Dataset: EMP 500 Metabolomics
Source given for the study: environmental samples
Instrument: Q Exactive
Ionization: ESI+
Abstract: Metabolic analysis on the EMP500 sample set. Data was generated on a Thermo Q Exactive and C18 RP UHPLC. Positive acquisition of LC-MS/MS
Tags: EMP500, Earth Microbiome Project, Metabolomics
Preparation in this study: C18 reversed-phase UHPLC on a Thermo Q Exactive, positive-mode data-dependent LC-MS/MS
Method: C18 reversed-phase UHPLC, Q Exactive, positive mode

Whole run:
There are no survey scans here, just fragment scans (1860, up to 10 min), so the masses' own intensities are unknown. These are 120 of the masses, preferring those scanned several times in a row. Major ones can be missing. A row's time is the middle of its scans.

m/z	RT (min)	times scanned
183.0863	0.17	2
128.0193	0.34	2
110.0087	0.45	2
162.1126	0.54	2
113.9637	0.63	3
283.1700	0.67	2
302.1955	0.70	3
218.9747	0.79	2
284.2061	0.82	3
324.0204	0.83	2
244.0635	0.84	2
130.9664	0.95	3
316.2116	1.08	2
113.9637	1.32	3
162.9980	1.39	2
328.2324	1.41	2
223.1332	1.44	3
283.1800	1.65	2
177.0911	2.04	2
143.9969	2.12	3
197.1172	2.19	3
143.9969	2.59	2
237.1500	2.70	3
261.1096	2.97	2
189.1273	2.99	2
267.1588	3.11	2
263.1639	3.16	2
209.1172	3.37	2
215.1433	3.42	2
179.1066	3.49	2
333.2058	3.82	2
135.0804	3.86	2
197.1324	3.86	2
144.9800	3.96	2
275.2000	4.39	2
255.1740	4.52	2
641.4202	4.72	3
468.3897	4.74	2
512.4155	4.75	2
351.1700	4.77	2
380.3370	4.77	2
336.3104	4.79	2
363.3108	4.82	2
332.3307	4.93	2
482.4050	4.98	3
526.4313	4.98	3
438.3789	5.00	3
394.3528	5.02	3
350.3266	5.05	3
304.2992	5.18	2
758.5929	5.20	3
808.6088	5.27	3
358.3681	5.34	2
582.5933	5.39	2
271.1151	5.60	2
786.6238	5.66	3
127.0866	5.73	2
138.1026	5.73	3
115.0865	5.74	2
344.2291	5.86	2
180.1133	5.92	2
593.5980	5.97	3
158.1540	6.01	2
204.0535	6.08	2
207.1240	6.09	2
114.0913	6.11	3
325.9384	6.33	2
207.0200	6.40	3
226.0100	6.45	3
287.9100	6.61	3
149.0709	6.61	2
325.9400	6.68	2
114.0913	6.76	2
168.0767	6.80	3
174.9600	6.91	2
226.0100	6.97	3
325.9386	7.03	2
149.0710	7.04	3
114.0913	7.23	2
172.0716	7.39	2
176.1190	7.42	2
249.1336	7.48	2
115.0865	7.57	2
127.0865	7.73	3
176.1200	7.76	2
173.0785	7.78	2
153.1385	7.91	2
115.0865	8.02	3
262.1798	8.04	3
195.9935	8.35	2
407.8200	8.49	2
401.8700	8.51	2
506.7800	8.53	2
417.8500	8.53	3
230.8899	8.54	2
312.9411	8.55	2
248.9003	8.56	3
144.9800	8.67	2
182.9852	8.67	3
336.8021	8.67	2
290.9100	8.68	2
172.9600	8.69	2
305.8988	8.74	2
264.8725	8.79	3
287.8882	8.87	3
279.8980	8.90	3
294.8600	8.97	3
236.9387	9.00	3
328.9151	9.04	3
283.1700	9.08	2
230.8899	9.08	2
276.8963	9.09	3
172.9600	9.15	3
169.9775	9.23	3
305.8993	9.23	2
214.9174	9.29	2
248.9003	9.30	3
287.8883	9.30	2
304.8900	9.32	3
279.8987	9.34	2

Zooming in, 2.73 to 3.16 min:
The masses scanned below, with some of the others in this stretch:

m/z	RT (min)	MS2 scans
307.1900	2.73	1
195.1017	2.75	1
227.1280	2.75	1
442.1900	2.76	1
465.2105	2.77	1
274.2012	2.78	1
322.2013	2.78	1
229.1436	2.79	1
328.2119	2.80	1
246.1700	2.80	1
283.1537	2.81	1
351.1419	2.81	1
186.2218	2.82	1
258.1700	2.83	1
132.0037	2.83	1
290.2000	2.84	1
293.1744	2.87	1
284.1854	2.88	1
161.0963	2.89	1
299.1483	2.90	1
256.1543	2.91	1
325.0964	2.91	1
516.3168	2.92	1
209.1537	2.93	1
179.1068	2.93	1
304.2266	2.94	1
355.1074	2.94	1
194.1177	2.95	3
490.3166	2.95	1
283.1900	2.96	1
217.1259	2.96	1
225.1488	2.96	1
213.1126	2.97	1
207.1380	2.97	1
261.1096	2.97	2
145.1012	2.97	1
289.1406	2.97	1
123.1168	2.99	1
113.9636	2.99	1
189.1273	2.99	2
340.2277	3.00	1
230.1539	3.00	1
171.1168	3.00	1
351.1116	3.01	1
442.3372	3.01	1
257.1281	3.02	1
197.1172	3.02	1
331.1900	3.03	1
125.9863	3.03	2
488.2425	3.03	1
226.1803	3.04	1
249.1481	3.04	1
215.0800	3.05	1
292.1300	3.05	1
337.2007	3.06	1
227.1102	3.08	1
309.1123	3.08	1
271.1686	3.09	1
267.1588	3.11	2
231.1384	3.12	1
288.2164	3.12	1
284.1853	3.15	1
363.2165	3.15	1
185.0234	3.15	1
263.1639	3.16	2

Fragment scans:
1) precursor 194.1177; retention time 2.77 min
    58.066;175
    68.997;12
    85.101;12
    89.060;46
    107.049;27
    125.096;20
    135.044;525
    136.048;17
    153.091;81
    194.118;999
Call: Ion C11H16NO2+, likely [M]+ of C11H16NO2; structure open. (p = 0.86).
Assigned peaks:
194.118: precursor
153.091: C9H13O2+ (C2H3N lost)
135.044: C8H7O2+ (C3H9N lost)
107.049: C7H7O+ (C4H9NO lost)
58.066: C3H8N+
Chance of each structure for C11H16NO2 [M]+:
(4-carboxyphenyl)methyl-trimethylazanium, C[N+](C)(C)Cc1ccc(C(=O)O)cc1, p=0.57
(3-carboxyphenyl)methyl-trimethylazanium, C[N+](C)(C)Cc1cccc(C(=O)O)c1, p=0.06
other, p=0.37

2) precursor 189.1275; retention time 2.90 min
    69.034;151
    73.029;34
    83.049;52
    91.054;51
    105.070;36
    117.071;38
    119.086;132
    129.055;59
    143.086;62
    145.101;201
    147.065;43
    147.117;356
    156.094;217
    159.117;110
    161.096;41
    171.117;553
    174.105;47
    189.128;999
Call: Composition C13H17O+; not identified further. (p = 1.00).
Assigned peaks:
189.128: precursor
171.117: C13H15+ (H2O lost)
161.096: C11H13O+ (C2H4 lost)
159.117: C12H15+ (CH2O lost)
156.094: C12H12+•
147.117: C11H15+ (C2H2O lost)
145.101: C11H13+ (C2H4O lost)
143.086: C11H11+ (C2H6O lost)
119.086: C9H11+ (C4H6O lost)
117.071: C9H9+ (C4H8O lost)
105.070: C8H9+ (C5H8O lost)
91.054: C7H7+ (C6H10O lost)
83.049: C5H7O+
69.034: C4H5O+

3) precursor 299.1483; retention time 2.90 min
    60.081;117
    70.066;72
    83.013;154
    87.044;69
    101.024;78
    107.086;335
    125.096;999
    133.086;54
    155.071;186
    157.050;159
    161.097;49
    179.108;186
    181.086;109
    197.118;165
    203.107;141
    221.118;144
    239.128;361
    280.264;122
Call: Tentative composition C13H24NaO6+. This ion alone may not settle the call. (p = 0.50).
Assigned peaks:
239.128: C13H19O4+
221.118: C13H17O3+
203.107: C13H15O2+
197.118: C11H17O3+
181.086: C10H13O3+
179.108: C11H15O2+
161.097: C11H13O+
157.050: C7H9O4+
155.071: C8H11O3+
133.086: C6H13O3+
125.096: C8H13O+
107.086: C8H11+
101.024: C4H5O3+
87.044: C4H7O2+
83.013: C4H3O2+

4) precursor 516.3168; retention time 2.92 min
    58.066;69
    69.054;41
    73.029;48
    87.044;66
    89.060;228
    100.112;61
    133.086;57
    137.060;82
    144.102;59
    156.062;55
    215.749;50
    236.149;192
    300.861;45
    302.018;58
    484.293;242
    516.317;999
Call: Tentative formulas, best first: C26H46NO9+, score 0.57. If C26H46NO9+: fragments: 484.293 C25H42NO8+, 236.149 C10H22NO5+, 144.102 C7H14NO2+, 137.060 C8H9O2+, 133.086 C6H13O3+, 100.112 C6H14N+, 89.060 C4H9O2+, 87.044 C4H7O2+, 73.029 C3H5O2+, 58.066 C3H8N+. Losses from the precursor: CH4O to 484.293.

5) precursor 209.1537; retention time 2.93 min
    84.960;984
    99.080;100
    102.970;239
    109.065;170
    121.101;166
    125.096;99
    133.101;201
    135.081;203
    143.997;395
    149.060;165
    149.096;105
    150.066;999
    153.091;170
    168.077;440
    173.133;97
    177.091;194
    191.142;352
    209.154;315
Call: Ion C13H21O2+, likely [M+H]+ of C13H20O2; structure open.

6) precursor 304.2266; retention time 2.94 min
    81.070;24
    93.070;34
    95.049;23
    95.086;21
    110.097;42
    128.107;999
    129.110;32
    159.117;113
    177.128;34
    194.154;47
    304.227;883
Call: Composition C19H30NO2+; not identified further. (p = 0.94).
Assigned peaks:
304.227: precursor
194.154: C12H20NO+
159.117: C12H15+
128.107: C7H14NO+
110.097: C7H12N+

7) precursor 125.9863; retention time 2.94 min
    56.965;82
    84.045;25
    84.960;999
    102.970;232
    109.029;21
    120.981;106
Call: Probably not a sample metabolite as such: calcium adduct ion, CaC3H4NO2+. (p = 0.65)

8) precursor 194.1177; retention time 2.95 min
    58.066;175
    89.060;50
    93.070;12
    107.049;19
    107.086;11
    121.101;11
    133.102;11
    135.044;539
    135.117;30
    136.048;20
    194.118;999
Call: Ion C11H16NO2+, likely [M]+ of C11H16NO2; structure open. (p = 0.87).
Assigned peaks:
194.118: precursor
135.117: C10H15+ (CHNO2 lost)
135.044: C8H7O2+ (C3H9N lost)
58.066: C3H8N+
Chance of each structure for C11H16NO2 [M]+:
(4-carboxyphenyl)methyl-trimethylazanium, C[N+](C)(C)Cc1ccc(C(=O)O)cc1, p=0.57
(3-carboxyphenyl)methyl-trimethylazanium, C[N+](C)(C)Cc1cccc(C(=O)O)c1, p=0.06
other, p=0.37

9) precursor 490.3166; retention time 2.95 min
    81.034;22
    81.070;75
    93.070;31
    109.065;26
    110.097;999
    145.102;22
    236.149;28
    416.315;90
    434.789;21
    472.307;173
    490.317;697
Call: Composition C28H44NO6+; not identified further. (p = 1.00).
Assigned peaks:
490.317: precursor
472.307: C28H42NO5+ (H2O lost)
416.315: C26H42NO3+ (C2H2O3 lost)
110.097: C7H12N+
81.070: C6H9+

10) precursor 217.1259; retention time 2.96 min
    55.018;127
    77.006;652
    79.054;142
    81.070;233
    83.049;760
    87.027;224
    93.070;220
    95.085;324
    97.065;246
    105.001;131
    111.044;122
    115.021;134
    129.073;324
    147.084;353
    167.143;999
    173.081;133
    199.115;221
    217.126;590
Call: Composition C11H21O2S+; not identified further. (p = 0.95).
Assigned peaks:
217.126: precursor
199.115: C11H19OS+ (H2O lost)
167.143: C11H19O+ (H2OS lost)
147.084: C7H15OS+ (C4H6O lost)
129.073: C7H13S+ (C4H8O2 lost)
115.021: C5H7OS+
111.044: C6H7O2+
105.001: C3H5O2S+
97.065: C6H9O+
95.085: C7H11+
93.070: C7H9+
87.027: C4H7S+
83.049: C5H7O+
81.070: C6H9+
79.054: C6H7+
77.006: C2H5OS+
55.018: C3H3O+

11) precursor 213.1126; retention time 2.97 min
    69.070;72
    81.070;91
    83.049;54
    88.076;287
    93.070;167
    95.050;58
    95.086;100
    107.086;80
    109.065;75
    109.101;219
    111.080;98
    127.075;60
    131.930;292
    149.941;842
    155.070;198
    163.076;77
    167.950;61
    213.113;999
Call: Tentative composition C11H17O4+. A better scan would help confirm this.

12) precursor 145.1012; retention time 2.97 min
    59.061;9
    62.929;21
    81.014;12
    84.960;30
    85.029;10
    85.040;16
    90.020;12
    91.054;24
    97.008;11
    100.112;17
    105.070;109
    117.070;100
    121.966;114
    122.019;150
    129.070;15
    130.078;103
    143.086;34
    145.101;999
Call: Composition C11H13+; not identified further.

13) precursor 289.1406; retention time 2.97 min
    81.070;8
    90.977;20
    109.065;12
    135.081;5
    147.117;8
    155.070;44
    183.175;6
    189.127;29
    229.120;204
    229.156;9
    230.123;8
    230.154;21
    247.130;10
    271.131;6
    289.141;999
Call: Ion C15H22NaO4+, likely [M+Na]+ of C15H22O4; structure open. (p = 0.98).
Assigned peaks:
289.141: precursor
247.130: C13H20NaO3+ (C2H2O lost)
229.120: C13H18NaO2+ (C2H4O2 lost)
189.127: C13H17O+
155.070: C8H11O3+
109.065: C7H9O+
Chance of each structure for C15H22O4 [M+Na]+:
CC(=O)OC(C)C=CC1(O)C(C)=CC(=O)CC1(C)C, p=0.19
CC(=O)C=CC12OC1(C)CCC(OC(C)=O)C2(C)C, p=0.12
CC(=O)C=CC1(O)C(C)=CC(OC(C)=O)CC1(C)C, p=0.10
CC(=O)OC1CCC2(C)CC3C=CC2(OO3)C1(C)C, p=0.06
other, p=0.53

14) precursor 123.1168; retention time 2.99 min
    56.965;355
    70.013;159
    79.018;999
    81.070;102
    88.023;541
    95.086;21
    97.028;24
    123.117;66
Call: Tentative composition C9H15+. Some main peaks are unassigned, so the spectrum may be mixed.

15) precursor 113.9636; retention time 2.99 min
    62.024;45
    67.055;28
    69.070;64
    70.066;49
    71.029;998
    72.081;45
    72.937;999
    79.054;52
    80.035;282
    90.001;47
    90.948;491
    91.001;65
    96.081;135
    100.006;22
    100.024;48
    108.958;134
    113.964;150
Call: Probably not a sample metabolite as such: iron adduct ion, FeC2H4NO+. (p = 0.97)

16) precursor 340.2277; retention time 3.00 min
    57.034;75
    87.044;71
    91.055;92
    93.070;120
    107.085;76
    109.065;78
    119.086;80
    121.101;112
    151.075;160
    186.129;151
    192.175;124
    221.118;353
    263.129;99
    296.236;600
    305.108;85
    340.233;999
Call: Tentative composition C22H30NO2+. (p = 0.57).
Assigned peaks:
296.236: C21H30N+ (CO2 lost)
192.175: C13H22N+
186.129: C13H16N+
151.075: C9H11O2+
121.101: C9H13+
119.086: C9H11+
109.065: C7H9O+
107.085: C8H11+
93.070: C7H9+
91.055: C7H7+
87.044: C4H7O2+
57.034: C3H5O+

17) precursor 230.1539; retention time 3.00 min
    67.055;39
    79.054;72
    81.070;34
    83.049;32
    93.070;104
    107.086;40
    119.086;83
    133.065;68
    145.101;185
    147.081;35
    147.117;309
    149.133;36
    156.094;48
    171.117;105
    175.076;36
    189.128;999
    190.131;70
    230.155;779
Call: Composition C15H20NO+; not identified further. (p = 0.98).
Assigned peaks:
230.155: precursor
189.128: C13H17O+ (C2H3N lost)
171.117: C13H15+ (C2H5NO lost)
147.117: C11H15+ (C4H5NO lost)
145.101: C11H13+ (C4H7NO lost)
133.065: C9H9O+ (C6H11N lost)
119.086: C9H11+
107.086: C8H11+
93.070: C7H9+
79.054: C6H7+

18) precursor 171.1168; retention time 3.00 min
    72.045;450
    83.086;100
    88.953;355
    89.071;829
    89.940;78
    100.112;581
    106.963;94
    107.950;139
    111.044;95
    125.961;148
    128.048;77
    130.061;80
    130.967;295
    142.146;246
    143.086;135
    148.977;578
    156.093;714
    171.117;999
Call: Tentative composition C13H15+. Some main peaks are unassigned, so the spectrum may be mixed.

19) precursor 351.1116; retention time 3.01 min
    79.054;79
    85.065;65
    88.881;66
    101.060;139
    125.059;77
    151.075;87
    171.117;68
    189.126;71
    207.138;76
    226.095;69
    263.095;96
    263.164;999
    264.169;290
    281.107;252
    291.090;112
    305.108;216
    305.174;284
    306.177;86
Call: Losses from the precursor: CH2O2 to 305.108, C2H4O2 to 291.090. Fragments with one fitting formula: 171.117 C13H15+, 79.054 C6H7+.

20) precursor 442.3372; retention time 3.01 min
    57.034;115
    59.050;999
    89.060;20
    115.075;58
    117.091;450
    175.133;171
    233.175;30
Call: Likely PPG (7), CC(O)COC(C)COC(C)COC(C)COC(C)COC(C)COC(C)CO (C21H44O8, [M+NH4]+). (p = 0.86). Likely class: Organooxygen compounds.
Assigned peaks:
175.133: C9H19O3+
117.091: C6H13O2+
115.075: C6H11O2+
59.050: C3H7O+
57.034: C3H5O+
Chance of each structure for C21H44O8 [M+NH4]+:
PPG (7), CC(O)COC(C)COC(C)COC(C)COC(C)COC(C)COC(C)CO, p=0.86
CC(O)COCC(C)OCC(C)OCC(C)OCC(C)OCC(C)OCC(C)O, p=0.03
other, p=0.11

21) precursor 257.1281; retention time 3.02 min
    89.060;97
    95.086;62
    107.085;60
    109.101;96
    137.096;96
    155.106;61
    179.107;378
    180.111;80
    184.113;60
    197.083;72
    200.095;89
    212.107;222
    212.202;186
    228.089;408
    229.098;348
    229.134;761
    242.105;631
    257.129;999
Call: Composition C15H17N2O2+; not identified further. (p = 1.00).
Assigned peaks:
257.129: precursor
242.105: C14H14N2O2+•
229.134: C14H17N2O+ (CO lost)
229.098: C13H13N2O2+ (C2H4 lost)
228.089: C13H12N2O2+•
212.107: C14H14NO+ (CH3NO lost)
200.095: C12H12N2O+•
184.113: C13H14N+ (C2H3NO2 lost)
179.107: C11H15O2+ (C4H2N2 lost)
137.096: C9H13O+
109.101: C8H13+
107.085: C8H11+
95.086: C7H11+

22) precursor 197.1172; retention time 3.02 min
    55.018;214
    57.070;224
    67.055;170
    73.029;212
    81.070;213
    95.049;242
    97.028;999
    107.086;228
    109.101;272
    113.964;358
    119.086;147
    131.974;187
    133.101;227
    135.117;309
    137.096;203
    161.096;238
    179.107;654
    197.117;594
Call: Composition C11H17O3+; not identified further. (p = 1.00).
Assigned peaks:
197.117: precursor
179.107: C11H15O2+ (H2O lost)
161.096: C11H13O+ (2 H2O lost)
137.096: C9H13O+ (C2H4O2 lost)
135.117: C10H15+ (CH2O3 lost)
133.101: C10H13+ (CH2O2 + H2O lost)
119.086: C9H11+ (C2H6O3 lost)
109.101: C8H13+ (C3H4O3 lost)
107.086: C8H11+ (C3H6O3 lost)
97.028: C5H5O2+
95.049: C6H7O+
81.070: C6H9+
73.029: C3H5O2+
67.055: C5H7+
57.070: C4H9+
55.018: C3H3O+

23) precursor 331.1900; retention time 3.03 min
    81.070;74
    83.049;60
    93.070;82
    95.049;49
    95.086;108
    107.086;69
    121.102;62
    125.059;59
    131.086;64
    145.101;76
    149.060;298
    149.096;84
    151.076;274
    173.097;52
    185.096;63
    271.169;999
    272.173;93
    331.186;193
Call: Composition C20H27O4+; not identified further. (p = 0.99).
Assigned peaks:
271.169: C18H23O2+ (C2H4O2 lost)
185.096: C13H13O+
173.097: C12H13O+
151.076: C9H11O2+
149.096: C10H13O+
149.060: C9H9O2+
145.101: C11H13+
131.086: C10H11+
125.059: C7H9O2+
121.102: C9H13+
107.086: C8H11+
95.086: C7H11+
95.049: C6H7O+
93.070: C7H9+
83.049: C5H7O+
81.070: C6H9+
Chance of each structure for C20H26O4 [M+H]+:
CC(=O)OC1CCC2C3CC=C4OC(=O)CCC4(C)C3=CCC12C, p=0.13
other, p=0.87

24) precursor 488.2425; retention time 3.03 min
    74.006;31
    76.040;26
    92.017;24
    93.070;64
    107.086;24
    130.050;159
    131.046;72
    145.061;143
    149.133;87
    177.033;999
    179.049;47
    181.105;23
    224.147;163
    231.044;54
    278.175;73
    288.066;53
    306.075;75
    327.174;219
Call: Tentative formulas, best first: C22H38N3O7S+, score 0.20. Fragments with one fitting formula: 149.133 C11H17+, 145.061 C5H9N2O3+, 130.050 C5H8NO3+, 93.070 C7H9+.

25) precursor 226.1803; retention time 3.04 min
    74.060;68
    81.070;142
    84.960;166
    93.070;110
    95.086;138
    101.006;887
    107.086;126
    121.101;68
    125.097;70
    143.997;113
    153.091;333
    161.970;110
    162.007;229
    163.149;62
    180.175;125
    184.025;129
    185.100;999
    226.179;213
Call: Tentative composition C13H24NO2+. Some main peaks are unassigned, so the spectrum may be mixed.

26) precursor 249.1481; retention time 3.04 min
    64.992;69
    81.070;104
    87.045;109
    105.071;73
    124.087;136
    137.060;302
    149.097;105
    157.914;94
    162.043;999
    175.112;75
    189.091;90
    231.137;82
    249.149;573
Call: Tentative composition C15H21O3+.

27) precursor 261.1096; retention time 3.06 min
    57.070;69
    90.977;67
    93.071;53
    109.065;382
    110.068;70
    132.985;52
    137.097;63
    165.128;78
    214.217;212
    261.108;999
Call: Fragments with one fitting formula: 165.128 C11H17O+, 137.097 C9H13O+, 93.071 C7H9+, 57.070 C4H9+.

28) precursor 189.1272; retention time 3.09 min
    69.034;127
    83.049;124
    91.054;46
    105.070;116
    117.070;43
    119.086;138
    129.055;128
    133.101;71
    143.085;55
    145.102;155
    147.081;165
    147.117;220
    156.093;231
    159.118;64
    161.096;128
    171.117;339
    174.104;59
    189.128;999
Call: Composition C13H17O+; not identified further. (p = 1.00).
Assigned peaks:
189.128: precursor
174.104: C12H14O+•
171.117: C13H15+ (H2O lost)
161.096: C11H13O+ (C2H4 lost)
159.118: C12H15+ (CH2O lost)
156.093: C12H12+•
147.117: C11H15+ (C2H2O lost)
147.081: C10H11O+ (C3H6 lost)
145.102: C11H13+ (C2H4O lost)
143.085: C11H11+ (C2H6O lost)
133.101: C10H13+ (C3H4O lost)
119.086: C9H11+ (C4H6O lost)
117.070: C9H9+ (C4H8O lost)
105.070: C8H9+ (C5H8O lost)
91.054: C7H7+ (C6H10O lost)
83.049: C5H7O+
69.034: C4H5O+

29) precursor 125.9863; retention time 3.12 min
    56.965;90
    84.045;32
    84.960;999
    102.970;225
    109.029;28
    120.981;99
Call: Probably not a sample metabolite as such: calcium adduct ion, CaC3H4NO2+. (p = 0.65)

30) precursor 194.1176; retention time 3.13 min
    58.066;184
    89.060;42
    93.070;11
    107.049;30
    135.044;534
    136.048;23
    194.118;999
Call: Ion C11H16NO2+, likely [M]+ of C11H16NO2; structure open. (p = 0.88).
Assigned peaks:
194.118: precursor
135.044: C8H7O2+ (C3H9N lost)
107.049: C7H7O+ (C4H9NO lost)
58.066: C3H8N+
Chance of each structure for C11H16NO2 [M]+:
(4-carboxyphenyl)methyl-trimethylazanium, C[N+](C)(C)Cc1ccc(C(=O)O)cc1, p=0.57
(3-carboxyphenyl)methyl-trimethylazanium, C[N+](C)(C)Cc1cccc(C(=O)O)c1, p=0.06
other, p=0.37

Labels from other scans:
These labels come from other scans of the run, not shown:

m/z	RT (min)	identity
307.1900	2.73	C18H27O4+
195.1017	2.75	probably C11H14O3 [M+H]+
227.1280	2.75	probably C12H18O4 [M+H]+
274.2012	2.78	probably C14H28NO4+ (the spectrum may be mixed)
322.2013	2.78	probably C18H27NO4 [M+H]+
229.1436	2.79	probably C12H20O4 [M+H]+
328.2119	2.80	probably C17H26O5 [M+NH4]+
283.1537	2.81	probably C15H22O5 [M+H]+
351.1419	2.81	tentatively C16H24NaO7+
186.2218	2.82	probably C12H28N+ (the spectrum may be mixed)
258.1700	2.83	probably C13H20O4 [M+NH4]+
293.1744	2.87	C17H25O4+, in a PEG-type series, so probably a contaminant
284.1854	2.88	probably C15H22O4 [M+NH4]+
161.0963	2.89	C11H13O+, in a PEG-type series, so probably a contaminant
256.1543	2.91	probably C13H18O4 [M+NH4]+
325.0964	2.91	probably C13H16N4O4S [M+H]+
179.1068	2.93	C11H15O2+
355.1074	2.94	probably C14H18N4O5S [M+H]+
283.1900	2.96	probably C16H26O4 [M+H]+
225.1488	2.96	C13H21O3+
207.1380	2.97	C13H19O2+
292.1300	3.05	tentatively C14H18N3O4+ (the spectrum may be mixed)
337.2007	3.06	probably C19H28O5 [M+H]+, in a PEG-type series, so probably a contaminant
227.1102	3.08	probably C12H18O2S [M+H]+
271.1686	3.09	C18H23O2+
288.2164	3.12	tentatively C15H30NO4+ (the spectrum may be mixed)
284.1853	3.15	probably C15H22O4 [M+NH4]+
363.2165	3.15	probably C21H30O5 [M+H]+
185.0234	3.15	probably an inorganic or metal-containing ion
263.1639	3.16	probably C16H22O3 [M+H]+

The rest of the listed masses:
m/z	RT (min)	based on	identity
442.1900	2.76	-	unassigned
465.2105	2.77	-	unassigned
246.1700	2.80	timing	probably [M+NH4]+ of the molecule that gives 229.1436 (C12H20O4)
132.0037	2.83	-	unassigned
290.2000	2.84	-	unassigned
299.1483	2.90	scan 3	tentatively C13H24NaO6+
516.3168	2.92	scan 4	unassigned
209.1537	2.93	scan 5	probably C13H20O2 [M+H]+
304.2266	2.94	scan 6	C19H30NO2+
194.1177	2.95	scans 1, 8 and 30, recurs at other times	probably C11H16NO2 [M]+ (perhaps background, or a peak's tail)
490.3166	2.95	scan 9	C28H44NO6+
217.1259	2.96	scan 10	C11H21O2S+
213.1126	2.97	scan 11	tentatively C11H17O4+
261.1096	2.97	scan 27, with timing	probably [M+Na]+ of the molecule that gives 256.1543 (C13H18O4)
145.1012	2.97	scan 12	probably C11H13+
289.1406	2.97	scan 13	probably C15H22O4 [M+Na]+
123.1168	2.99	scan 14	tentatively C9H15+ (the spectrum may be mixed)
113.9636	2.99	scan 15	probably an iron adduct ion
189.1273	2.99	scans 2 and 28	C13H17O+
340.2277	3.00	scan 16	tentatively C22H30NO2+
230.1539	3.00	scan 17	C15H20NO+
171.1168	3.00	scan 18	tentatively C13H15+ (the spectrum may be mixed)
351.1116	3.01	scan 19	unassigned
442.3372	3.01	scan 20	likely PPG (7), C21H44O8 [M+NH4]+, usually a lab contaminant
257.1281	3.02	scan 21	C15H17N2O2+
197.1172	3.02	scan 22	C11H17O3+
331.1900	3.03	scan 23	C20H27O4+
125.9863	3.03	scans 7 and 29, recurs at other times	probably a calcium adduct ion (perhaps background, or a peak's tail)
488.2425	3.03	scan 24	unassigned
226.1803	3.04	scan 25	tentatively C13H24NO2+ (the spectrum may be mixed)
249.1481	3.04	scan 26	tentatively C15H21O3+, in a PEG-type series, so probably a contaminant
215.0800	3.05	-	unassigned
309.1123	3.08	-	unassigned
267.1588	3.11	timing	probably [M+H]+ of the molecule that gives 284.1853 (C15H22O4)
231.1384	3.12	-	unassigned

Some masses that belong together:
- At 2.79 min, 2 masses probably come from one molecule, C12H20O4: 229.1436 [M+H]+ and 246.1700 [M+NH4]+.
- At 2.91 min, 2 masses probably come from one molecule, C13H18O4: 256.1543 [M+NH4]+ and 261.1096 [M+Na]+.
- At 3.15 min, 2 masses probably come from one molecule, C15H22O4: 284.1853 [M+NH4]+ and 267.1588 [M+H]+.